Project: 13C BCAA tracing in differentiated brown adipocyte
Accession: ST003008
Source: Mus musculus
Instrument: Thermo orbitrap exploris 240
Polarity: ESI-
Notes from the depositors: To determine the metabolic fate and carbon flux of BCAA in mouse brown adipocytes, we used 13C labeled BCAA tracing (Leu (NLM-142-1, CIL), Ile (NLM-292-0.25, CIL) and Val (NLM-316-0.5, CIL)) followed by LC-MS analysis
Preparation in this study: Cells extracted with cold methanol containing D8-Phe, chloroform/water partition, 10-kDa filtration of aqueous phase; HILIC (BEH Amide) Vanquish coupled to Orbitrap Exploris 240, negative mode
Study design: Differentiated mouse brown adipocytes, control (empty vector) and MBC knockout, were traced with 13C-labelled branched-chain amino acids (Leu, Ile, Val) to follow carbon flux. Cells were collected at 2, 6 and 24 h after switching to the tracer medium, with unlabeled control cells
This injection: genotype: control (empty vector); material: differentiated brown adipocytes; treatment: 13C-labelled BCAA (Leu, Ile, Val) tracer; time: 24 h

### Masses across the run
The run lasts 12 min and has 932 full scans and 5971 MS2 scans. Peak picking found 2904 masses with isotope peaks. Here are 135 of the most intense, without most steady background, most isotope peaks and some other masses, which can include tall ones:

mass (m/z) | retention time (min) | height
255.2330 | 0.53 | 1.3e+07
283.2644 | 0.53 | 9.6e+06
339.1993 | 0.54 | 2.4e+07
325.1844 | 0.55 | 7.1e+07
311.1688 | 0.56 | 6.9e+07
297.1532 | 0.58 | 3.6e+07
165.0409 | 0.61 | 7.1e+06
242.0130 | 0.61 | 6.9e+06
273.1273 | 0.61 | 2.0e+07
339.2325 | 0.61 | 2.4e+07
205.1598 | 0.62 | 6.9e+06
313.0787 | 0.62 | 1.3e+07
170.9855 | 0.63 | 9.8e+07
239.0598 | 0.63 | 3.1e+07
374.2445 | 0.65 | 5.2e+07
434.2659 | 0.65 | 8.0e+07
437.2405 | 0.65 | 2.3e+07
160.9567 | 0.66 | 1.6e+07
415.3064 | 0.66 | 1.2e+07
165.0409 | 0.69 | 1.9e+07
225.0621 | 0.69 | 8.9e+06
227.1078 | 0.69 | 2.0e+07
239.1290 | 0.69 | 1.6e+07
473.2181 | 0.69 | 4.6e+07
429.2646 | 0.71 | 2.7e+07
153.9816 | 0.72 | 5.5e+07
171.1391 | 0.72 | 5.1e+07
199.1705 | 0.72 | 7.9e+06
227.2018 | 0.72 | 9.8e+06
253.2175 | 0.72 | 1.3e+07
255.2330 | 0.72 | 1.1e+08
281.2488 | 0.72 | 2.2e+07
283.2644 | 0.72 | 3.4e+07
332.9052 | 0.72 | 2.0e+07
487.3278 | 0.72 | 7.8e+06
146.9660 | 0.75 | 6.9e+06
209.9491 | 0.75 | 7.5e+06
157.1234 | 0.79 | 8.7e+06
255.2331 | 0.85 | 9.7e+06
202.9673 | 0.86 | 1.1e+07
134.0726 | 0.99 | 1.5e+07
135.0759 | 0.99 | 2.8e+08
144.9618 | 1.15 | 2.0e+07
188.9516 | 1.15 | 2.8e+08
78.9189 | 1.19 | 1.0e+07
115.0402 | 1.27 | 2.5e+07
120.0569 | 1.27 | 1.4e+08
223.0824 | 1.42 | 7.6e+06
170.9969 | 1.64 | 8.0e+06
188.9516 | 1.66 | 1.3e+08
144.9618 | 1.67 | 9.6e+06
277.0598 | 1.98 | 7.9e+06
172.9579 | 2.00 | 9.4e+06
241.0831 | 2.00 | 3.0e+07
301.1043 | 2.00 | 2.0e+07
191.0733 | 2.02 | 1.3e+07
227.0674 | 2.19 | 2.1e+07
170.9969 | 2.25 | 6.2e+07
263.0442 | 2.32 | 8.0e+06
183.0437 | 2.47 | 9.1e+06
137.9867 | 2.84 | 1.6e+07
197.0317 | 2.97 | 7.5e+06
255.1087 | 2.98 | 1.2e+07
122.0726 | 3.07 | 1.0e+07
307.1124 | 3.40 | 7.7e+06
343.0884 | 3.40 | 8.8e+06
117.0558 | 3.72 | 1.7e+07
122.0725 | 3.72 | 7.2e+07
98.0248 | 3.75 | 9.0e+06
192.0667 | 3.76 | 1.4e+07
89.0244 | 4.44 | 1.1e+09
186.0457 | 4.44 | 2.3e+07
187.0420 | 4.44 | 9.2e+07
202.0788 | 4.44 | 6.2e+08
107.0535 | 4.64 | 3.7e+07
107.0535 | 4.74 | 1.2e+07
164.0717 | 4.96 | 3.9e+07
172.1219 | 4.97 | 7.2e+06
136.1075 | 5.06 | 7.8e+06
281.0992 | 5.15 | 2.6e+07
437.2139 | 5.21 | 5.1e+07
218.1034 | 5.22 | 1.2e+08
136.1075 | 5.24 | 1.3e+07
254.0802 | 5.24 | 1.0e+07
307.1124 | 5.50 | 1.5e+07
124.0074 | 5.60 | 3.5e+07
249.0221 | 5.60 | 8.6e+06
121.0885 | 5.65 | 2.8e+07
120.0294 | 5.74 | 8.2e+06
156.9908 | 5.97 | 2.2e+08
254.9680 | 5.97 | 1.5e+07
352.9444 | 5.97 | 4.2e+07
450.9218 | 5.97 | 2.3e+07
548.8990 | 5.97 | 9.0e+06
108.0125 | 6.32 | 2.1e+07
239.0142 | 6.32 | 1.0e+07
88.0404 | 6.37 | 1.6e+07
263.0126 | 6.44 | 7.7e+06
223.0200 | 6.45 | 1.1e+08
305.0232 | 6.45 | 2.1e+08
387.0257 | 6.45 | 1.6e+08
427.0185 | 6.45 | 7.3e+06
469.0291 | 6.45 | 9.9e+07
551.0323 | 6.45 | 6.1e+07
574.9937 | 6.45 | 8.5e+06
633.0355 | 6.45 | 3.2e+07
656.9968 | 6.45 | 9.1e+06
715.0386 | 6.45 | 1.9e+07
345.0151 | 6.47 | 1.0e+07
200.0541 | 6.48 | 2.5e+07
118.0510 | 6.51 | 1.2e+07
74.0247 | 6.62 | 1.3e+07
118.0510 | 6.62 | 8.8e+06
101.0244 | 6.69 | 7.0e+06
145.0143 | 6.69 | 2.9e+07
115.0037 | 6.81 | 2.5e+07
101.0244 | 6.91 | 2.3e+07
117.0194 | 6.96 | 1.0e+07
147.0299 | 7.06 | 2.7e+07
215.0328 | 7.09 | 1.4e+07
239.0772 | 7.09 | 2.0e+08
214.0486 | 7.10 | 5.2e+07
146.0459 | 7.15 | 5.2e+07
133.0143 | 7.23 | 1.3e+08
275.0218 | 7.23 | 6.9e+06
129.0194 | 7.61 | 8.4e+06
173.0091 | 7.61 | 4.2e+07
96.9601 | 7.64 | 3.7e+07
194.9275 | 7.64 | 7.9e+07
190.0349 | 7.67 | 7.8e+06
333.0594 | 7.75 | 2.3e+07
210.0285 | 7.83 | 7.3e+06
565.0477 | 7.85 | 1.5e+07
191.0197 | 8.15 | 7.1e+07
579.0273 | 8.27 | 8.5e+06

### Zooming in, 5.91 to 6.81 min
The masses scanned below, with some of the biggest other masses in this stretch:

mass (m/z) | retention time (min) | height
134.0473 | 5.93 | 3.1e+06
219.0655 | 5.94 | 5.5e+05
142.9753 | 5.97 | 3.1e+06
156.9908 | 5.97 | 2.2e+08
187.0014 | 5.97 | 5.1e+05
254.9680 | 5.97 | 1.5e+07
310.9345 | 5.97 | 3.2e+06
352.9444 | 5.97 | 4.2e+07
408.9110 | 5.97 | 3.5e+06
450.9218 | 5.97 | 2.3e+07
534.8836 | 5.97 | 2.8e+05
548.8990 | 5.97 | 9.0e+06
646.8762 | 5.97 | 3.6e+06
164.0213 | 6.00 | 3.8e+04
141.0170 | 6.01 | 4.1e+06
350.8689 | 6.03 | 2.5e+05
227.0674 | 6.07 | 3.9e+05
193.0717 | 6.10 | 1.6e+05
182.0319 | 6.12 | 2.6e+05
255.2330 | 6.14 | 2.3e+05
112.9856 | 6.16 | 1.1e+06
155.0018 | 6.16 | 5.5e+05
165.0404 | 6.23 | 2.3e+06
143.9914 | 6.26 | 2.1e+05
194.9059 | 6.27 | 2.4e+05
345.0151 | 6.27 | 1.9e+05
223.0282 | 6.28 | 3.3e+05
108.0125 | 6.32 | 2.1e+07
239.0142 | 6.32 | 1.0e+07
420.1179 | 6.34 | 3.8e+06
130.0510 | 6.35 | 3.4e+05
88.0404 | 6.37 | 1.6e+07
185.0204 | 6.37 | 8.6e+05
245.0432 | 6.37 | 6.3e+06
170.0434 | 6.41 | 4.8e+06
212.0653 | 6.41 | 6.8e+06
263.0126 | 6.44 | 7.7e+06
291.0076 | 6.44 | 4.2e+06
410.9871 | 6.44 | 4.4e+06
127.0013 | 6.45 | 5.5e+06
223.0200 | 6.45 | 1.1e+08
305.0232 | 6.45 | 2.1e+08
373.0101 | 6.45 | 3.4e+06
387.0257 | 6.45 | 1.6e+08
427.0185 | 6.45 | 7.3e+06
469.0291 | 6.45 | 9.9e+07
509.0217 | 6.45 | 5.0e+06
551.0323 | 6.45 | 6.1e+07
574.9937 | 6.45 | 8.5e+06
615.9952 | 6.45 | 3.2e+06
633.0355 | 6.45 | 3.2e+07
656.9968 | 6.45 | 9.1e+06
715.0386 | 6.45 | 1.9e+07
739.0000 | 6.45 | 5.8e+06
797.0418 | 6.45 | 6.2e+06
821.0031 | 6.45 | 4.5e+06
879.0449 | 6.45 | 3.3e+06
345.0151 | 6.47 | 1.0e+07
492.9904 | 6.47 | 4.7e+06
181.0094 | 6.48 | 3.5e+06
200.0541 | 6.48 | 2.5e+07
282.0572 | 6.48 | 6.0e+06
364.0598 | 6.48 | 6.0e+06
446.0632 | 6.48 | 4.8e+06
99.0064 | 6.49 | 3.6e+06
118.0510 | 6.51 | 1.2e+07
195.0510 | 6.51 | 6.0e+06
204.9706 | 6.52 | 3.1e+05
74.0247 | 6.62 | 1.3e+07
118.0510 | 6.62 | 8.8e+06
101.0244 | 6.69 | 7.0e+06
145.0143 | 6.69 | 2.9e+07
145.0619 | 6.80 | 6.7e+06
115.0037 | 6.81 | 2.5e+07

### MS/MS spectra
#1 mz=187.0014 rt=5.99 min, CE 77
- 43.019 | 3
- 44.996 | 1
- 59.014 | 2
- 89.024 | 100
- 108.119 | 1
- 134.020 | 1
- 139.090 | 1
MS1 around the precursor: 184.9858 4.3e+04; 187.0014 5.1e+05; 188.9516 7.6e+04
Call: Neutral losses: H3PO4 to 89.024. By mass alone: 89.024 C3H5O3-. Tentative formulas, best first: C3H8O7P-, score 0.89. If right, neutral C3H9O7P, [M-H]-.

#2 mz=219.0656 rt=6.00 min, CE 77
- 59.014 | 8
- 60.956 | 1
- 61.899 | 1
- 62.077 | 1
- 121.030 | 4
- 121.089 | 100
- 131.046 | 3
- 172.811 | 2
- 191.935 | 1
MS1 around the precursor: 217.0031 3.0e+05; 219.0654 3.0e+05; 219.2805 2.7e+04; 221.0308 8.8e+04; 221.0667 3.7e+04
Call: Neutral losses: H3PO4 to 121.089. By mass alone: 59.014 C2H3O2-.

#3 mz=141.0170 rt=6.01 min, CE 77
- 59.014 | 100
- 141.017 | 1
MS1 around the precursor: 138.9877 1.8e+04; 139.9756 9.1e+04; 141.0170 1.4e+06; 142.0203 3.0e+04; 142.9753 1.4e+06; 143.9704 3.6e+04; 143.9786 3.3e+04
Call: Likely salt cluster ion: C4H6O4Na-. A better scan would help confirm this.

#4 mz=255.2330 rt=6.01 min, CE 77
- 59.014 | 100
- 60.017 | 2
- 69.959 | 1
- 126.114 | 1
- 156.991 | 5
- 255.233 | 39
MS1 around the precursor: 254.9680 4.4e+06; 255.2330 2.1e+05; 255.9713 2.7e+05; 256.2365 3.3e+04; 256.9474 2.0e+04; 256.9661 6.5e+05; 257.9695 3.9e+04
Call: C16H31O2-; most likely C16H32O2 as [M-H]-. No structure assigned. Class: Fatty Acyls.

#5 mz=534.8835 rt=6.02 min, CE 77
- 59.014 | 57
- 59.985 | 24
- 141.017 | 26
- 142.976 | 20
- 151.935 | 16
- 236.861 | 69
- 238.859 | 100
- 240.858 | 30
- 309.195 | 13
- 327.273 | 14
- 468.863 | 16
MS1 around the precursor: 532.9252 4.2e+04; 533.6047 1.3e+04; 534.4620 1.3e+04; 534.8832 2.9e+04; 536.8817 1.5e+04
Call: Likely inorganic or metal-containing ion.

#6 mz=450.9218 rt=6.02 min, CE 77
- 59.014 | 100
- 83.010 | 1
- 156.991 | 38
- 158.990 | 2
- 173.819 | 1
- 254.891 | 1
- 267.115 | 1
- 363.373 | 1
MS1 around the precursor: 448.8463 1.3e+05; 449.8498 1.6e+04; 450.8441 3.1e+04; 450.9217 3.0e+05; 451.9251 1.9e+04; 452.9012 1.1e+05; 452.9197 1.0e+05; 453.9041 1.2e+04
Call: By mass alone: 59.014 C2H3O2-. Tentative formulas, best first: C10H8ClO16S-, score 0.12.

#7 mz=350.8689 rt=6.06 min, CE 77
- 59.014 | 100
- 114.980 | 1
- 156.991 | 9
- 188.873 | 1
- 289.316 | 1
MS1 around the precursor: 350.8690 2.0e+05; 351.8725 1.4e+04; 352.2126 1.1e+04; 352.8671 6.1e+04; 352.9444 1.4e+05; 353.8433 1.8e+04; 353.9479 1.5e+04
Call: By mass alone: 59.014 C2H3O2-. Tentative formulas, best first: C7H6BrCl2O7-, score 0.08.

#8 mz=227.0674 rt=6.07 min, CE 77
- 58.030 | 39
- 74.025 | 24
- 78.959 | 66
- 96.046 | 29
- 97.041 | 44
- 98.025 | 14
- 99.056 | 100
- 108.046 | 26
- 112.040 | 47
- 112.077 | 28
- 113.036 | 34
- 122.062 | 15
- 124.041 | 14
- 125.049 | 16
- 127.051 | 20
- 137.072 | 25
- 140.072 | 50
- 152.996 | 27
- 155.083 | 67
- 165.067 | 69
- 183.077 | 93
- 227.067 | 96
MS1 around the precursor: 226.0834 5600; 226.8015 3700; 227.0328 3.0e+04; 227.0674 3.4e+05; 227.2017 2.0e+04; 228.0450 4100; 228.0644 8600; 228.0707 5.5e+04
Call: C9H11N2O5-; most likely C9H12N2O5 as [M-H]-. No structure assigned. Class: Carboxylic acids and derivatives.

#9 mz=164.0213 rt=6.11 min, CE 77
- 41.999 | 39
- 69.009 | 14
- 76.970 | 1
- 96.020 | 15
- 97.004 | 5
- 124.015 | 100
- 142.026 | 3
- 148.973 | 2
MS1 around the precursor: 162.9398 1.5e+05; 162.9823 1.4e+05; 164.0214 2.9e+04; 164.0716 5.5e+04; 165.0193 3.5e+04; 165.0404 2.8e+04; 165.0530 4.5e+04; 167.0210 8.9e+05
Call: The ion is C5H2N5O2-. Another ion of the same compound would help confirm this.

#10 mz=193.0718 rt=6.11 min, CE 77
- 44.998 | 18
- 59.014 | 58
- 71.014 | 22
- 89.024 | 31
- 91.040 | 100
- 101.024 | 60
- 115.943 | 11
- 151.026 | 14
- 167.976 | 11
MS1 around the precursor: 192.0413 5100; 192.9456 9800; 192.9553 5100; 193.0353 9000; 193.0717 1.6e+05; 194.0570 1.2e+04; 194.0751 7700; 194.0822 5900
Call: The ion is C7H13O6-.

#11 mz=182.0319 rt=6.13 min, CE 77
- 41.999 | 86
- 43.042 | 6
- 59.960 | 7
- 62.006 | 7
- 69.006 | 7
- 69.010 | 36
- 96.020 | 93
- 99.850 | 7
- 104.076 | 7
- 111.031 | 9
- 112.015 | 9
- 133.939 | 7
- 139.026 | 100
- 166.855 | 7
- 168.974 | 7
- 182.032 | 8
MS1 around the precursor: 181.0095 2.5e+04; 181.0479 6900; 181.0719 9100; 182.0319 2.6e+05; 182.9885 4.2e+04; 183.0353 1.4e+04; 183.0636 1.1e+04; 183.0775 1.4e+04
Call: The ion is C5H4N5O3-.

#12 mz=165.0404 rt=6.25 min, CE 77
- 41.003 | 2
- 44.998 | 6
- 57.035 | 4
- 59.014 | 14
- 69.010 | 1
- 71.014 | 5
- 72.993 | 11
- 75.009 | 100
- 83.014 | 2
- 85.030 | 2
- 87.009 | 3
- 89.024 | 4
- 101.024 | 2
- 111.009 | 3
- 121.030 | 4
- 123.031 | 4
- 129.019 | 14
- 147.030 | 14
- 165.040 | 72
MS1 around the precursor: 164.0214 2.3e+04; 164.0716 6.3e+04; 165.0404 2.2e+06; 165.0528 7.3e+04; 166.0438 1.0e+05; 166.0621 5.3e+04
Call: Assigned ions: 147.030 C5H7O5-, 129.019 C5H5O4-, 75.009 C2H3O3-, 72.993 C2HO3-, 59.014 C2H3O2-, 44.998 CHO2-. The ion is C5H9O6-. Class: Organooxygen compounds.

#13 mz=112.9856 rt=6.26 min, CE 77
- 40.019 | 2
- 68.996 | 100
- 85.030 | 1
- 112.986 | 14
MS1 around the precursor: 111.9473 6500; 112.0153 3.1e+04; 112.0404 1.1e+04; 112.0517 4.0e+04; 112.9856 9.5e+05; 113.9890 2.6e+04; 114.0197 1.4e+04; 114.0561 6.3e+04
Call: Neutral losses: CO2 to 68.996. Likely Trifluoroacetic acid, O=C(O)C(F)(F)F (C2HF3O2, [M-H]-). Class: Carboxylic acids and derivatives.
Candidates for C2HF3O2 [M-H]-, with the chance of each:
Trifluoroacetic acid, O=C(O)C(F)(F)F 0.82
other 0.18

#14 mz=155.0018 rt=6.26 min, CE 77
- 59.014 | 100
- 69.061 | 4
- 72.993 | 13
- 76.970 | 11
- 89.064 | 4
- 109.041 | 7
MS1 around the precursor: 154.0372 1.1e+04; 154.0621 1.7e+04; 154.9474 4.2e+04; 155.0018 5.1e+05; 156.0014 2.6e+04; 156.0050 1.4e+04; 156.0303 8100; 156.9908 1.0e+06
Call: By mass alone: 59.014 C2H3O2-. Tentative formulas, best first: C3H7O5S-, score 0.76. If right, neutral C3H8O5S, [M-H]-.

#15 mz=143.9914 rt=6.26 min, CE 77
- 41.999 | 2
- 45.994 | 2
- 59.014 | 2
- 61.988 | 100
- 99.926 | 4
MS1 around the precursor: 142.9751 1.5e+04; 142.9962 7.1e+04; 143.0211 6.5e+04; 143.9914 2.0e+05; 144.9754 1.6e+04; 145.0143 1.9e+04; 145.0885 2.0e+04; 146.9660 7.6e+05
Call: Likely salt cluster ion: C2H3NO5Na-. A better scan would help confirm this.

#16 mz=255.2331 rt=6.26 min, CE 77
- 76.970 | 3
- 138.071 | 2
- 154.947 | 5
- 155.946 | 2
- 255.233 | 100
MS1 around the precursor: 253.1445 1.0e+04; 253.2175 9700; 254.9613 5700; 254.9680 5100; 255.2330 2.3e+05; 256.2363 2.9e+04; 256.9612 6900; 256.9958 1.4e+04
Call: Ion formula probably C16H31O2-.

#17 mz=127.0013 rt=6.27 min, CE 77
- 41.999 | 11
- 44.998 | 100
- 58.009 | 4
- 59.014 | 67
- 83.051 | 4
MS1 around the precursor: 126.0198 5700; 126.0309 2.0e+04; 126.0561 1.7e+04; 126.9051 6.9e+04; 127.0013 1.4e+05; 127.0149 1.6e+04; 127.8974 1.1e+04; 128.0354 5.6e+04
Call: Likely salt cluster ion: C3H4O4Na-.

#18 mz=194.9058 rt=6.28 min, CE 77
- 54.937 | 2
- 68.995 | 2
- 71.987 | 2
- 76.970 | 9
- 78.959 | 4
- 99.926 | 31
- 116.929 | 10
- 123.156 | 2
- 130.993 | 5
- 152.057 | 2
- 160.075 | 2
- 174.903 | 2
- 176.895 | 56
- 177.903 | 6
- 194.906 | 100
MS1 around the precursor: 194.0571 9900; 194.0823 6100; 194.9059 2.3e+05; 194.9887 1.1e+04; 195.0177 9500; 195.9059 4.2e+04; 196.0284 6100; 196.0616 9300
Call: Likely inorganic or metal-containing ion.

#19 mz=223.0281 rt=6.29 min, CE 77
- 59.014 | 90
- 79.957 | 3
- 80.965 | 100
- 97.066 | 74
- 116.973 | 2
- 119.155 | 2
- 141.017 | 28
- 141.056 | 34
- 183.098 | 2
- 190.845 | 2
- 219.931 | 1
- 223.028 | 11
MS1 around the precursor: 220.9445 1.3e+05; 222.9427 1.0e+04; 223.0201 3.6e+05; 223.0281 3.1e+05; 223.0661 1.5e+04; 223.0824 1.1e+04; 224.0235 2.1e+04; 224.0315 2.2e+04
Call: The ion is C7H11O6S-.

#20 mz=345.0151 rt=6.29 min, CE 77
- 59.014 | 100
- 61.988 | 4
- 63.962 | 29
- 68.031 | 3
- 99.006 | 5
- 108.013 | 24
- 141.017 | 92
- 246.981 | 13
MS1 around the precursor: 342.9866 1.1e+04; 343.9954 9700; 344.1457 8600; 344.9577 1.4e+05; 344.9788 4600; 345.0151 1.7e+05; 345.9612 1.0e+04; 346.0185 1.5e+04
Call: Likely salt cluster ion: C8H13O9Na4-.

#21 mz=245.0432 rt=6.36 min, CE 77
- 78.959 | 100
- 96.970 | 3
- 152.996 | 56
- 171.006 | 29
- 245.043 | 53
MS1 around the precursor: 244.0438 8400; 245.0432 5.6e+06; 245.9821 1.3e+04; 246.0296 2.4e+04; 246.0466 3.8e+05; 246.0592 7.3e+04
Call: The ion is C6H14O8P-.

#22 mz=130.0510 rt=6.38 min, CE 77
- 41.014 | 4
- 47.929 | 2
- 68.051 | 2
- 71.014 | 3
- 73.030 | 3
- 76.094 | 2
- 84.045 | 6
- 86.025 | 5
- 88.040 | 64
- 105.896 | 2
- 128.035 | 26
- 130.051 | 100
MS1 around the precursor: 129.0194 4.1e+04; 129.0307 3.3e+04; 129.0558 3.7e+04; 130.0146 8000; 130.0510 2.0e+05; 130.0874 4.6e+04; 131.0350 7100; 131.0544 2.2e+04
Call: The ion is C5H8NO3-. Class: Carboxylic acids and derivatives.

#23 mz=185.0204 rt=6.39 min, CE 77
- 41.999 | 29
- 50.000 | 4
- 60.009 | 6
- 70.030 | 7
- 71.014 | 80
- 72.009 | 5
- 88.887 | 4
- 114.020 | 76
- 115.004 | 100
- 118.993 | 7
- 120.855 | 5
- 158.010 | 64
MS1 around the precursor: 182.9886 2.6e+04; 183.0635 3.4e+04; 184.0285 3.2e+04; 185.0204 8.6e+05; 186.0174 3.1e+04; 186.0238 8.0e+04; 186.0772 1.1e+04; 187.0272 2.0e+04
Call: Fragment formulas: 158.010 C5H4NO5-, 115.004 C4H3O4-, 114.020 C4H4NO3-, 71.014 C3H3O2-. C6H5N2O5-; most likely C6H6N2O5 as [M-H]-. No structure assigned. Class: Carboxylic acids and derivatives.
Candidates for C6H6N2O5 [M-H]-, with the chance of each:
N#CC(=O)NC(CC(=O)O)C(=O)O (in silico) 0.20
[C-]#[N+]C(=O)NC(CC(=O)O)C(=O)O (in silico) 0.03
other 0.77

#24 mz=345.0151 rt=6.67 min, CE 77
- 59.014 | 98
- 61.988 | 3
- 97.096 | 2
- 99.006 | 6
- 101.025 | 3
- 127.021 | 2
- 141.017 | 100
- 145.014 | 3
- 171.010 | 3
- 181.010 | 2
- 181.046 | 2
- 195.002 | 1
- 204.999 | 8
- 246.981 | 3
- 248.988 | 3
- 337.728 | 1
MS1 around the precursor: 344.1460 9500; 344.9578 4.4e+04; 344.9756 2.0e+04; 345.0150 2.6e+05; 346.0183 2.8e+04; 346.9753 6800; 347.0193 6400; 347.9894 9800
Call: Likely salt cluster ion: C8H13O9Na4-.

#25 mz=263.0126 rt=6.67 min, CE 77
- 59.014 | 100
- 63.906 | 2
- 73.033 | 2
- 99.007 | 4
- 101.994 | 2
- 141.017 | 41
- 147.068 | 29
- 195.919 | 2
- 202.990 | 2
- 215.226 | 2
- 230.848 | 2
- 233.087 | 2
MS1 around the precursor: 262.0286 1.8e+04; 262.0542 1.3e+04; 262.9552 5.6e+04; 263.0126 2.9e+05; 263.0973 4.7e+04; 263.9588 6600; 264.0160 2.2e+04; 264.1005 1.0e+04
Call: Likely salt cluster ion: C6H10O7Na3-.

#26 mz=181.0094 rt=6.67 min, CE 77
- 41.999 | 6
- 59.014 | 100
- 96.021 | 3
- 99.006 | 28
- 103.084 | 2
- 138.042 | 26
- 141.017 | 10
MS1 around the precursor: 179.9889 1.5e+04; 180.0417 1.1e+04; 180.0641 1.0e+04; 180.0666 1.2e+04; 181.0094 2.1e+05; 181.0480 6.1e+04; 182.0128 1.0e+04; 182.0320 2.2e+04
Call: Likely salt cluster ion: C4H7O5Na2-.

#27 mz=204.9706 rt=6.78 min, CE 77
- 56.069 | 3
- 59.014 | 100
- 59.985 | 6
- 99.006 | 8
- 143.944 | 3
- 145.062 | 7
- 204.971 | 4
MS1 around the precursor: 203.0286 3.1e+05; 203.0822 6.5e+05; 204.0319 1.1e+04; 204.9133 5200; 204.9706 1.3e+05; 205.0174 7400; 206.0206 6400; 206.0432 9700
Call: No confident match or formula.

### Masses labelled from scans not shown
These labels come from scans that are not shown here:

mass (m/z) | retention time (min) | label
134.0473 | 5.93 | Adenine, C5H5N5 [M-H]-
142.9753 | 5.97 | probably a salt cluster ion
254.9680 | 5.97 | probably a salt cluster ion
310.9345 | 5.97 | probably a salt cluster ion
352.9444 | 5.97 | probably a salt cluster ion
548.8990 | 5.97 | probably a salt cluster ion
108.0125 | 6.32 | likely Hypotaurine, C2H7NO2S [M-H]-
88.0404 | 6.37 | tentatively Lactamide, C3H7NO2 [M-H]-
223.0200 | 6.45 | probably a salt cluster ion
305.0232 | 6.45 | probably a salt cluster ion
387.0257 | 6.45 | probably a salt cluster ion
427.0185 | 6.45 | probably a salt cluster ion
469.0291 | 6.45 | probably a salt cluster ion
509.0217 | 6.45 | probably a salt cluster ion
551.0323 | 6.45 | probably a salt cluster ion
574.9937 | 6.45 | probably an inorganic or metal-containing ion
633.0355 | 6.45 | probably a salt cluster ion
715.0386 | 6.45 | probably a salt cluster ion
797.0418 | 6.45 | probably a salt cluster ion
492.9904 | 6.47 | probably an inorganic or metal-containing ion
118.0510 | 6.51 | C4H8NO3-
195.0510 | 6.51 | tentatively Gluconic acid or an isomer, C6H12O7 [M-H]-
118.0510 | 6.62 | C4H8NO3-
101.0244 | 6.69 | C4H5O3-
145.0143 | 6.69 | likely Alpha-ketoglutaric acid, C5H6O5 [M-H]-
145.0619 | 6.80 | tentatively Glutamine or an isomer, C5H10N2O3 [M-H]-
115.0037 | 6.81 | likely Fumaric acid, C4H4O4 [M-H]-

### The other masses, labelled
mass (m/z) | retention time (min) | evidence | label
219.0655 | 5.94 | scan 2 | no label
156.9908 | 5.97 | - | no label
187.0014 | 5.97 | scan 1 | no label
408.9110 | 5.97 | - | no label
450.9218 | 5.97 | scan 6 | no label
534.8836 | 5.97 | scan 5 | probably an inorganic or metal-containing ion
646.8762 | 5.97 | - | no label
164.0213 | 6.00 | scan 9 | probably C5H2N5O2-
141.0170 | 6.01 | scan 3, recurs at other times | probably a salt cluster ion (perhaps background, or a peak's tail)
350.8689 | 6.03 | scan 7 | no label
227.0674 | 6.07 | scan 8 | probably C9H12N2O5 [M-H]-
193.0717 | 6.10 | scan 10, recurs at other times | C7H13O6- (perhaps background, or a peak's tail)
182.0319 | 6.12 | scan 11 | C5H4N5O3-
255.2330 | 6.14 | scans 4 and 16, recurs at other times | probably C16H32O2 [M-H]- (perhaps background, or a peak's tail)
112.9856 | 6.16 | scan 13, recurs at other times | likely Trifluoroacetic acid, C2HF3O2 [M-H]-, usually a lab contaminant (perhaps background, or a peak's tail)
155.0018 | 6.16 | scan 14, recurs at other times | no label (perhaps background, or a peak's tail)
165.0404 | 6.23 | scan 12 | C5H9O6-
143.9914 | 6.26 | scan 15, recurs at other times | probably a salt cluster ion (perhaps background, or a peak's tail)
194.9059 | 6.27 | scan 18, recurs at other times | probably an inorganic or metal-containing ion (perhaps background, or a peak's tail)
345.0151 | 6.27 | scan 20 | probably a salt cluster ion
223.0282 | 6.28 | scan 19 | C7H11O6S-
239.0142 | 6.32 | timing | probably [2M+Na-2H]- of the molecule that gives 108.0125 (likely Hypotaurine)
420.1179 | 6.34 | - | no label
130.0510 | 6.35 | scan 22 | C5H8NO3-
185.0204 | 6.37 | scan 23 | probably C6H6N2O5 [M-H]-
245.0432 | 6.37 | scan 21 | C6H14O8P-
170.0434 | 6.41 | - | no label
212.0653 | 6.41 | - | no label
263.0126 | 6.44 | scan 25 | probably a salt cluster ion
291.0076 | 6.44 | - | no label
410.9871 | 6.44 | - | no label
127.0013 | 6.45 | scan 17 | probably a salt cluster ion
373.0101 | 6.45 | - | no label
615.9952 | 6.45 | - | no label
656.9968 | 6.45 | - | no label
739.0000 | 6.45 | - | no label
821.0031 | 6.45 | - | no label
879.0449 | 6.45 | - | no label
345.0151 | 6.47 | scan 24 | probably a salt cluster ion
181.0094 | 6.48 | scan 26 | probably a salt cluster ion
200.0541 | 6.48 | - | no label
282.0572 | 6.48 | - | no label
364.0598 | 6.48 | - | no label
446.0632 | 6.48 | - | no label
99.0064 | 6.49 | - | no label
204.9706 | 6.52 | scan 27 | no label
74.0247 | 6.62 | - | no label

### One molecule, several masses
- At 6.32 min, 2 masses probably come from one molecule, likely Hypotaurine (C2H7NO2S): 108.0125 [M-H]- and 239.0142 [2M+Na-2H]-.